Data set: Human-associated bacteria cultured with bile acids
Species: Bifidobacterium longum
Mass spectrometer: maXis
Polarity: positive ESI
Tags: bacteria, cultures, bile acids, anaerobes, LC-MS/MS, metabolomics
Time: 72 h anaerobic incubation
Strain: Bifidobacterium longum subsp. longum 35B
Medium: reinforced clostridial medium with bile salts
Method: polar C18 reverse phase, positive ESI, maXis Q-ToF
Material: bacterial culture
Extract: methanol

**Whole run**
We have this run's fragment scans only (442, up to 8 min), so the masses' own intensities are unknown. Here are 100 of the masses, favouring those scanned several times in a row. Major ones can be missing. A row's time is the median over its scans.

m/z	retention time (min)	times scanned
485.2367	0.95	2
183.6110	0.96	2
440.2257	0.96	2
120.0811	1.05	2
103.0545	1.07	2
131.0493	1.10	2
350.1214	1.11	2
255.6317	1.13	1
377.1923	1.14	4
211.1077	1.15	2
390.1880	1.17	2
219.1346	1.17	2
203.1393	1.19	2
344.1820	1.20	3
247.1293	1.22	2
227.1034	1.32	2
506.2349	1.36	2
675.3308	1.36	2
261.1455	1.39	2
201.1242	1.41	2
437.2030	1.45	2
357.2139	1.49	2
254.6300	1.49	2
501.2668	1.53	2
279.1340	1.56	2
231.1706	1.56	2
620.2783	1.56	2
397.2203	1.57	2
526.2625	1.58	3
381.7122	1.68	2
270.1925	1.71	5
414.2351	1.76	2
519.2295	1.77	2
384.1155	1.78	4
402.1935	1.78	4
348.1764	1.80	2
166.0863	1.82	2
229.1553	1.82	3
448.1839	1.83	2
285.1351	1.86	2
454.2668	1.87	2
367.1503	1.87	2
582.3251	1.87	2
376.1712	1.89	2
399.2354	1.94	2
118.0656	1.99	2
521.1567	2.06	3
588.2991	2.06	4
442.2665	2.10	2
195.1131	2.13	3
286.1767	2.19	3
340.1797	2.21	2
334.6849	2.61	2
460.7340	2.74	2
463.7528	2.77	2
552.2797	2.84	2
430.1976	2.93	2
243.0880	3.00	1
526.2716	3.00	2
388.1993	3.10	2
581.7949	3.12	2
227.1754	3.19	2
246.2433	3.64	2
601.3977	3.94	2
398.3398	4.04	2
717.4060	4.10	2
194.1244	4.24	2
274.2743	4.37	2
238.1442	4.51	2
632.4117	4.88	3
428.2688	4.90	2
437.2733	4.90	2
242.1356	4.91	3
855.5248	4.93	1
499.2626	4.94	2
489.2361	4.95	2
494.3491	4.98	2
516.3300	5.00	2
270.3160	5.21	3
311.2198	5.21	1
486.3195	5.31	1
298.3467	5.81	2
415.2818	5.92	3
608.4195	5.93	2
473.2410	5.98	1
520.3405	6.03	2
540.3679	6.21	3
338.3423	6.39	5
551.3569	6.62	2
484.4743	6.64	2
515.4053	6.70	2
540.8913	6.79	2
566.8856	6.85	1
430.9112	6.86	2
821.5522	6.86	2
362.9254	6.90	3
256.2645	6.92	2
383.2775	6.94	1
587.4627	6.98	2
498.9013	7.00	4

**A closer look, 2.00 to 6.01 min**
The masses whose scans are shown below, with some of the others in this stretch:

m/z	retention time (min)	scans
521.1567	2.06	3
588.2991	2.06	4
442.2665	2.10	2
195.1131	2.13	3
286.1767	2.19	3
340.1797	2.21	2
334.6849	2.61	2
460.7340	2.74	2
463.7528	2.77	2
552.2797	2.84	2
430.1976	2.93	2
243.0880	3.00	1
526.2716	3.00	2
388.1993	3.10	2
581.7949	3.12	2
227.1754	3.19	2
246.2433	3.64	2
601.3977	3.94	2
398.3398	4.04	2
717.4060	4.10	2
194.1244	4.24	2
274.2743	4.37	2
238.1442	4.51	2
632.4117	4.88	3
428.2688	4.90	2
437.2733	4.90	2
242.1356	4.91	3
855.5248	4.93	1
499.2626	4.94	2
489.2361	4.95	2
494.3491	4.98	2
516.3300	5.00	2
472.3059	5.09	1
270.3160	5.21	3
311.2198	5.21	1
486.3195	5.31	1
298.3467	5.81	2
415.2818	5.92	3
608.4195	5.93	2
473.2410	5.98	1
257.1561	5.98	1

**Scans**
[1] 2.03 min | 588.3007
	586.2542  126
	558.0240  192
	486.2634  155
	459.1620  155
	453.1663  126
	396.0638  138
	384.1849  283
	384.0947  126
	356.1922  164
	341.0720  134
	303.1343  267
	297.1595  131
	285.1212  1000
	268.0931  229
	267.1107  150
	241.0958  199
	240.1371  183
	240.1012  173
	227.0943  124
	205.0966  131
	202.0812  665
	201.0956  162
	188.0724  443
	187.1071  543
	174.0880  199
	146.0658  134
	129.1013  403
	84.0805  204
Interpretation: Ion formula probably C24H42N7O10+. A better scan would help confirm this. Estimated probability 0.63.
Assigned peaks: 459.1620 = C17H25N5O10+• | 384.0947 = C16H18NO10+ | 341.0720 = C12H13N4O8+ | 297.1595 = C18H21N2O2+ | 240.1012 = C15H14NO2+ | 227.0943 = C14H13NO2+• | 205.0966 = C11H13N2O2+ | 202.0812 = C7H12N3O4+ | 187.1071 = C8H15N2O3+ | 174.0880 = C6H12N3O3+ | 84.0805 = C5H10N+

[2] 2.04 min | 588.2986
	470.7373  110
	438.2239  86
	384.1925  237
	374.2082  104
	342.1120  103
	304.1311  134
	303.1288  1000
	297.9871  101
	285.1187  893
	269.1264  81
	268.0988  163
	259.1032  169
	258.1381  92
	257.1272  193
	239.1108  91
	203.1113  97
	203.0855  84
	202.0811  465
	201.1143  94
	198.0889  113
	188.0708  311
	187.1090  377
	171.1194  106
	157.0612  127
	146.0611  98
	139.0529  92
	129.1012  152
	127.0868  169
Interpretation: Ion C24H42N7O10+, likely [M+H]+ of C24H41N7O10; structure open. Estimated probability 0.89. Likely class: Carboxylic acids and derivatives. A better scan would help confirm this.
Assigned peaks: 384.1925 = C21H26N3O4+ | 374.2082 = C20H28N3O4+ | 201.1143 = C11H13N4+ | 188.0708 = C11H10NO2+ | 157.0612 = C6H9N2O3+ | 127.0868 = C6H11N2O+

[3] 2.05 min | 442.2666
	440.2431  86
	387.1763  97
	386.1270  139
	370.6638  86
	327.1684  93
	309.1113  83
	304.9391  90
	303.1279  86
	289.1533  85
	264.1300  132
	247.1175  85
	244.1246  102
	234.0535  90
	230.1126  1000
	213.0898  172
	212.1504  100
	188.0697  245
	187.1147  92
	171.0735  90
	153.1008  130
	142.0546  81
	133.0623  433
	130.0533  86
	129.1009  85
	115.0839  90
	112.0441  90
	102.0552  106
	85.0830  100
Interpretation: Ion C20H36N5O6+, likely [M+H]+ of C20H35N5O6; structure open. A better scan would help confirm this. Estimated probability 0.92.
Assigned peaks: 264.1300 = C8H18N5O5+ | 247.1175 = C11H19O6+ | 244.1246 = C5H18N5O6+ | 230.1126 = C9H16N3O4+ | 212.1504 = C9H18N5O+ | 188.0697 = C11H10NO2+ | 153.1008 = C6H11N5+• | 102.0552 = C4H8NO2+
Structure candidates for C20H35N5O6 [M+H]+, most likely first: CC(C)CC(N)C(=O)NC(C(=O)N1CCCC1C(=O)NC(CC(N)=O)C(=O)O)C(C)C (in silico), p=0.08 | CCC(C)C(N)C(=O)NC(C(=O)N1CCCC1C(=O)NC(CC(N)=O)C(=O)O)C(C)C (in silico), p=0.05 | other, p=0.87

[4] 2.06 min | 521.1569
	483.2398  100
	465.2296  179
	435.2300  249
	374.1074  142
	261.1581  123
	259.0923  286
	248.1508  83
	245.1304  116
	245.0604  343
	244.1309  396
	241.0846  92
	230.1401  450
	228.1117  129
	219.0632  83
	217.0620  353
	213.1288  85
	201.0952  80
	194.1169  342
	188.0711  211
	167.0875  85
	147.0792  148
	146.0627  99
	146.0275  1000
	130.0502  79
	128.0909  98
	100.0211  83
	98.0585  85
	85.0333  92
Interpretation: Ion formula probably C19H29N4O11S+. Estimated probability 0.58.
Assigned peaks: 374.1074 = C15H20NO10+ | 261.1581 = C15H21N2O2+ | 259.0923 = C10H15N2O6+ | 245.1304 = C11H21N2O2S+ | 230.1401 = C14H18N2O+• | 228.1117 = C13H14N3O+ | 217.0620 = C11H9N2O3+ | 201.0952 = C10H17O2S+ | 194.1169 = C11H16NO2+ | 188.0711 = C11H10NO2+ | 147.0792 = C8H9N3+• | 146.0627 = C6H12NOS+ | 146.0275 = C5H8NO2S+ | 130.0502 = C5H8NO3+ | 100.0211 = C4H6NS+

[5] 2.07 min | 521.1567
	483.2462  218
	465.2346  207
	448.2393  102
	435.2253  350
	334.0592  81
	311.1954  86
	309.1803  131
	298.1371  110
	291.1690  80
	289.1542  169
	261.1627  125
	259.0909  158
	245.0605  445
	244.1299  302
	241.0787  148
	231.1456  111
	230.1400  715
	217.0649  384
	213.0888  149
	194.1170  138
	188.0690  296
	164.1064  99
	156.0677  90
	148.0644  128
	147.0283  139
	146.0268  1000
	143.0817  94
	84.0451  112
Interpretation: Ion formula probably C19H29N4O11S+. Estimated probability 0.58.
Assigned peaks: 334.0592 = C12H16NO8S+ | 311.1954 = C16H27N2O4+ | 309.1803 = C16H25N2O4+ | 298.1371 = C17H20N3S+ | 291.1690 = C16H23N2O3+ | 289.1542 = C16H21N2O3+ | 261.1627 = C12H25N2O2S+ | 244.1299 = C10H18N3O4+ | 230.1400 = C11H20NO4+ | 213.0888 = C12H11N3O+• | 194.1170 = C11H16NO2+ | 164.1064 = C10H14NO+ | 146.0268 = C5H8NO2S+ | 143.0817 = C6H11N2O2+ | 84.0451 = C4H6NO+

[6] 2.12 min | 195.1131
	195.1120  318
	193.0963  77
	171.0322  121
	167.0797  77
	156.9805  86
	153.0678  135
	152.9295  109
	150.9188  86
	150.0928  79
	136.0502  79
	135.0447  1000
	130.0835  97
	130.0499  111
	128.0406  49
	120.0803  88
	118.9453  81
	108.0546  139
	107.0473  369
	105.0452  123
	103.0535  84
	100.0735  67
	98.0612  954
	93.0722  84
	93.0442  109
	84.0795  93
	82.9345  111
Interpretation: The ion is C10H15N2O2+. A better scan would help confirm this.

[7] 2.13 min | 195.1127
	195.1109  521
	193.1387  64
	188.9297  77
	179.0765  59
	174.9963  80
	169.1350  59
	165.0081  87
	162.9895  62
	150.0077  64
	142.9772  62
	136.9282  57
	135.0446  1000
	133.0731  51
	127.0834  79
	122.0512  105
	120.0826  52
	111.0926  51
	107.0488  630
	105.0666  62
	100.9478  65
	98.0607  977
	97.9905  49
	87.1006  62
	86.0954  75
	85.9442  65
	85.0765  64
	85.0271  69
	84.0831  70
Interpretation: The ion at 98.0607 would be the monomer if this is a proton-bound dimer. Small ions: 111.0926 C6H11N2+, 98.0607 C5H8NO+, 86.0954 C5H12N+, 85.0765 C4H9N2+. Formula candidates: C10H15N2O2+, score 0.41. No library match.

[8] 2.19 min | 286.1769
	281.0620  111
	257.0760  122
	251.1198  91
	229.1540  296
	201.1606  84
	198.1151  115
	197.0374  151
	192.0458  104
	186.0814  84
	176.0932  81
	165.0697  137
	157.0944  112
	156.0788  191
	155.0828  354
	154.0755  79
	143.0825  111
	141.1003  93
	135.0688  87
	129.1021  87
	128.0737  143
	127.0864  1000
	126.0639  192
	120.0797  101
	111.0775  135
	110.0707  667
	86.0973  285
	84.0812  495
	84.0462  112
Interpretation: Ion C13H24N3O4+, likely [M+H]+ of C13H23N3O4; structure open. A better scan would help confirm this. Estimated probability 0.88.
Assigned peaks: 229.1540 = C11H21N2O3+ (C2H3NO lost) | 201.1606 = C10H21N2O2+ (C3H3NO2 lost) | 198.1151 = C13H14N2+• | 129.1021 = C6H13N2O+ | 127.0864 = C6H11N2O+ | 110.0707 = C5H8N3+ | 86.0973 = C5H12N+ | 84.0812 = C5H10N+

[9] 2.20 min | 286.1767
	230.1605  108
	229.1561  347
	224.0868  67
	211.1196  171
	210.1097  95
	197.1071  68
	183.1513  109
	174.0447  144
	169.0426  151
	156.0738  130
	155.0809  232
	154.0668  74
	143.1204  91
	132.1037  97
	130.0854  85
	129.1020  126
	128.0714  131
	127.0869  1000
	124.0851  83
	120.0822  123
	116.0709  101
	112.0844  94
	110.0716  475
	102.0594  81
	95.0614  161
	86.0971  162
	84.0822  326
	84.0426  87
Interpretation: Ion formula probably C13H24N3O4+. Estimated probability 0.59.
Assigned peaks: 211.1196 = C11H17NO3+• | 197.1071 = C13H13N2+ | 155.0809 = C7H11N2O2+ | 130.0854 = C6H12NO2+ | 129.1020 = C6H13N2O+ | 128.0714 = C6H10NO2+ | 127.0869 = C6H11N2O+ | 116.0709 = C5H10NO2+ | 110.0716 = C5H8N3+ | 86.0971 = C5H12N+
Structure candidates for C13H23N3O4 [M+H]+, most likely first: Gly-Pro-Leu, CC(C)CC(NC(=O)C1CCCN1C(=O)CN)C(=O)O, p=0.17 | other, p=0.83

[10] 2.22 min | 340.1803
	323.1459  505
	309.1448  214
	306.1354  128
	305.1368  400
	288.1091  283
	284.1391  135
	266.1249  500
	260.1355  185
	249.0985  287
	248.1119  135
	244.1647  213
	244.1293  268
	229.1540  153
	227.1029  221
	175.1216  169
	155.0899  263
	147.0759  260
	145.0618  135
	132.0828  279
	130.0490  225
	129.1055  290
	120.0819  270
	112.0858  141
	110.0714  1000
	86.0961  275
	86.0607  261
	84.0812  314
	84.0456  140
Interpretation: Small ions: 147.0759 C5H11N2O3+, 130.0490 C5H8NO3+, 86.0961 C5H12N+, 86.0607 C4H8NO+, 84.0812 C5H10N+. Possible markers: 86.0961 (leucine or isoleucine immonium), 84.0812 (lysine or pipecolate immonium). No formula scored well. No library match.

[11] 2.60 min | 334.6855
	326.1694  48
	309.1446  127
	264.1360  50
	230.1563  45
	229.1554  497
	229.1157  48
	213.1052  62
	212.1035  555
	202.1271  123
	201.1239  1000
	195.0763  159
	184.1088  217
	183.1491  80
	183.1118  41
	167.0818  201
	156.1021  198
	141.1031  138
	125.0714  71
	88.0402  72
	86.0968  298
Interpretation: Small ions: 125.0714 C6H9N2O+, 88.0402 C3H6NO2+, 86.0968 C5H12N+. Possible markers: 86.0968 (leucine or isoleucine immonium). No formula scored well. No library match.

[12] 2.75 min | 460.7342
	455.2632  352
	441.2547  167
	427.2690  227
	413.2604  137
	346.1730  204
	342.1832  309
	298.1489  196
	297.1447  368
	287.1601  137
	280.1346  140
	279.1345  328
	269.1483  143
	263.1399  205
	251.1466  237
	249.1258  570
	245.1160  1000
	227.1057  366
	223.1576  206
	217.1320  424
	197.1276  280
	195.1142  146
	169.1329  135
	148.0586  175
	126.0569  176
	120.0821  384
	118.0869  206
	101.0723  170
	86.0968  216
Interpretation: Small ions: 118.0869 C5H12NO2+, 86.0968 C5H12N+. Possible markers: 86.0968 (leucine or isoleucine immonium). No formula scored well. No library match.

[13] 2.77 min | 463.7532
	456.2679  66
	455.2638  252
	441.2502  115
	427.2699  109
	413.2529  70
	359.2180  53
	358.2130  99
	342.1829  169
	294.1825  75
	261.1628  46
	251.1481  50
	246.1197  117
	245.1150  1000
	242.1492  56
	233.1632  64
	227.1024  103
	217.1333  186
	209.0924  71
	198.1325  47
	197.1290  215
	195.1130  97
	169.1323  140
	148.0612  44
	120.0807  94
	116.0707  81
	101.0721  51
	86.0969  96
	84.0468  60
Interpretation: Small ions: 120.0807 C8H10N+, 116.0707 C5H10NO2+, 86.0969 C5H12N+. No formula scored well. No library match.

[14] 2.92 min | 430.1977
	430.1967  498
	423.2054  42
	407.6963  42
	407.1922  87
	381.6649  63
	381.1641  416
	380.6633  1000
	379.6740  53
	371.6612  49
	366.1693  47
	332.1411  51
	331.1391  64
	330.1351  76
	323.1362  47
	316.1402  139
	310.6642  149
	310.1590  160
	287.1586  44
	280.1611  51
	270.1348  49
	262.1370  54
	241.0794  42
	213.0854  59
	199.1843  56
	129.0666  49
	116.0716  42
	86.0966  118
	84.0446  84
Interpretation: Small ions: 86.0966 C5H12N+, 84.0446 C4H6NO+. No formula scored well. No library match.

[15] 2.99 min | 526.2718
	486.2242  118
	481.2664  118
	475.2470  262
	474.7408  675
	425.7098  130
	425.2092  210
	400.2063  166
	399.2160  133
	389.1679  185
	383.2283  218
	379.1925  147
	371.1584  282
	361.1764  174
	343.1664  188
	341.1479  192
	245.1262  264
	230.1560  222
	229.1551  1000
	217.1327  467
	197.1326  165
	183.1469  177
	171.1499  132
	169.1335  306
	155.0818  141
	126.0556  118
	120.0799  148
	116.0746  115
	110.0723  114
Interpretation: Small ions: 171.1499 C9H19N2O+, 126.0556 C6H8NO2+, 120.0799 C8H10N+. No formula scored well. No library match.

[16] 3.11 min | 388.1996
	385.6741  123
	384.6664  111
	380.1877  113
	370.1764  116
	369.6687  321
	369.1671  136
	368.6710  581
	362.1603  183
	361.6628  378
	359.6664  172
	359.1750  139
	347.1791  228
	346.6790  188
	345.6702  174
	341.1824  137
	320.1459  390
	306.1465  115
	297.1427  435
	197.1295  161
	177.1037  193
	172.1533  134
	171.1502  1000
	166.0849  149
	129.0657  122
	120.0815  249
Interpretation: Small ions: 129.0657 C5H9N2O2+, 120.0815 C8H10N+. Possible markers: 120.0815 (phenylalanine immonium). No formula scored well. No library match.

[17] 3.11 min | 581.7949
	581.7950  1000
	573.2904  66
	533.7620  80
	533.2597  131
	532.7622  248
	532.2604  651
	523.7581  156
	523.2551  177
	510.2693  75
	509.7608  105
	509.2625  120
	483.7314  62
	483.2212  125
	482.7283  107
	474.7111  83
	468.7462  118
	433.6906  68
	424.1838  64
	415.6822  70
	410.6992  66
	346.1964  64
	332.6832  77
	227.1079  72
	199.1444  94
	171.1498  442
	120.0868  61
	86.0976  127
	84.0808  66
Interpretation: Small ions: 171.1498 C9H19N2O+, 84.0808 C5H10N+. No formula scored well. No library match.

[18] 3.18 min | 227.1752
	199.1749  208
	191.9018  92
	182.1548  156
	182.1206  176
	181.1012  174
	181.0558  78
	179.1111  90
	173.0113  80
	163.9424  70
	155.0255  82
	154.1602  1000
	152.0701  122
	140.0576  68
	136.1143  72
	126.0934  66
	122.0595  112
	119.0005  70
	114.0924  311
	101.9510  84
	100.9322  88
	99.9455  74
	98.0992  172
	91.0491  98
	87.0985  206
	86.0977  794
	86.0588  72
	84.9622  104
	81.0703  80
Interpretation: Ion C12H23N2O2+, likely [M+H]+ of C12H22N2O2; structure open.

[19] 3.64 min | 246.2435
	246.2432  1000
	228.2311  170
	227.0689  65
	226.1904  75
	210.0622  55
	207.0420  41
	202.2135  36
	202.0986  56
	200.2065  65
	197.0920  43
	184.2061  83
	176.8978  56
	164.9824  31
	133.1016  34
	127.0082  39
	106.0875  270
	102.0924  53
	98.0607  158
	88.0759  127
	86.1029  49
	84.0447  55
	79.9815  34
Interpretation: Ion C14H32NO2+, likely [M+H]+ of C14H31NO2; structure open.

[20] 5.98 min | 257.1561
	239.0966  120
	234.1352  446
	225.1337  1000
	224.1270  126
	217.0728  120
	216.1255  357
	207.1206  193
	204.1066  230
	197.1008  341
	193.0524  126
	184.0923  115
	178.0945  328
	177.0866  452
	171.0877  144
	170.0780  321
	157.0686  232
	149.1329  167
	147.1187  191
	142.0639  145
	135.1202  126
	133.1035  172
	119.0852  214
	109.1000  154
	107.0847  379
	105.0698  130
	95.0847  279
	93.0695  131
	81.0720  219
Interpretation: Small ions: 149.1329 C11H17+, 107.0847 C8H11+, 95.0847 C7H11+, 93.0695 C7H9+. No formula scored well. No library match.

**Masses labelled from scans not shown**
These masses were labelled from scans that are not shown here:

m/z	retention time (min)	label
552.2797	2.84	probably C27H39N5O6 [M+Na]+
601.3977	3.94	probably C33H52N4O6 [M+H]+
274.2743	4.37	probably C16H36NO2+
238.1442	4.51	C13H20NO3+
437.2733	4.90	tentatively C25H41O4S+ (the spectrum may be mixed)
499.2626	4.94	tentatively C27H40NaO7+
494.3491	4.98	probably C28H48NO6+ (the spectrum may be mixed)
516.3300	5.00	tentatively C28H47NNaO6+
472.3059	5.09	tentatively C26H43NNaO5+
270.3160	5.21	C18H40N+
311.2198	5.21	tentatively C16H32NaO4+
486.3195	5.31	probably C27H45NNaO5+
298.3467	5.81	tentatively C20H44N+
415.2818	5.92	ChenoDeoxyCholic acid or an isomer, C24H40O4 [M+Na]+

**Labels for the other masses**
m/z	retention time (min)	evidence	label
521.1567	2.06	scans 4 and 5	tentatively C19H29N4O11S+
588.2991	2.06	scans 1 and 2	probably C24H41N7O10 [M+H]+
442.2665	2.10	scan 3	probably C20H35N5O6 [M+H]+
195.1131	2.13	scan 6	probably C10H15N2O2+
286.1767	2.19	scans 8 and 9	probably C13H23N3O4 [M+H]+
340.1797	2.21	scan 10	not assigned
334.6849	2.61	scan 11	not assigned
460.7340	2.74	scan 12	not assigned
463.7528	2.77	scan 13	not assigned
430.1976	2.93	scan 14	not assigned
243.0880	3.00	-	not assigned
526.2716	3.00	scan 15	not assigned
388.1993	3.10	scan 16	not assigned
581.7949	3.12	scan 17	not assigned
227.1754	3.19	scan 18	probably C12H22N2O2 [M+H]+
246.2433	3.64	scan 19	probably C14H31NO2 [M+H]+
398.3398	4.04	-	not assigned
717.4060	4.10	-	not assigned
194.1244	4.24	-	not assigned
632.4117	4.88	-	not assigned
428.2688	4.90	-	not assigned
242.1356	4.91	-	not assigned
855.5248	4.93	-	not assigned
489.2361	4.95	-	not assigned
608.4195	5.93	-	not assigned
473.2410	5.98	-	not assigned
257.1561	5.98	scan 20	not assigned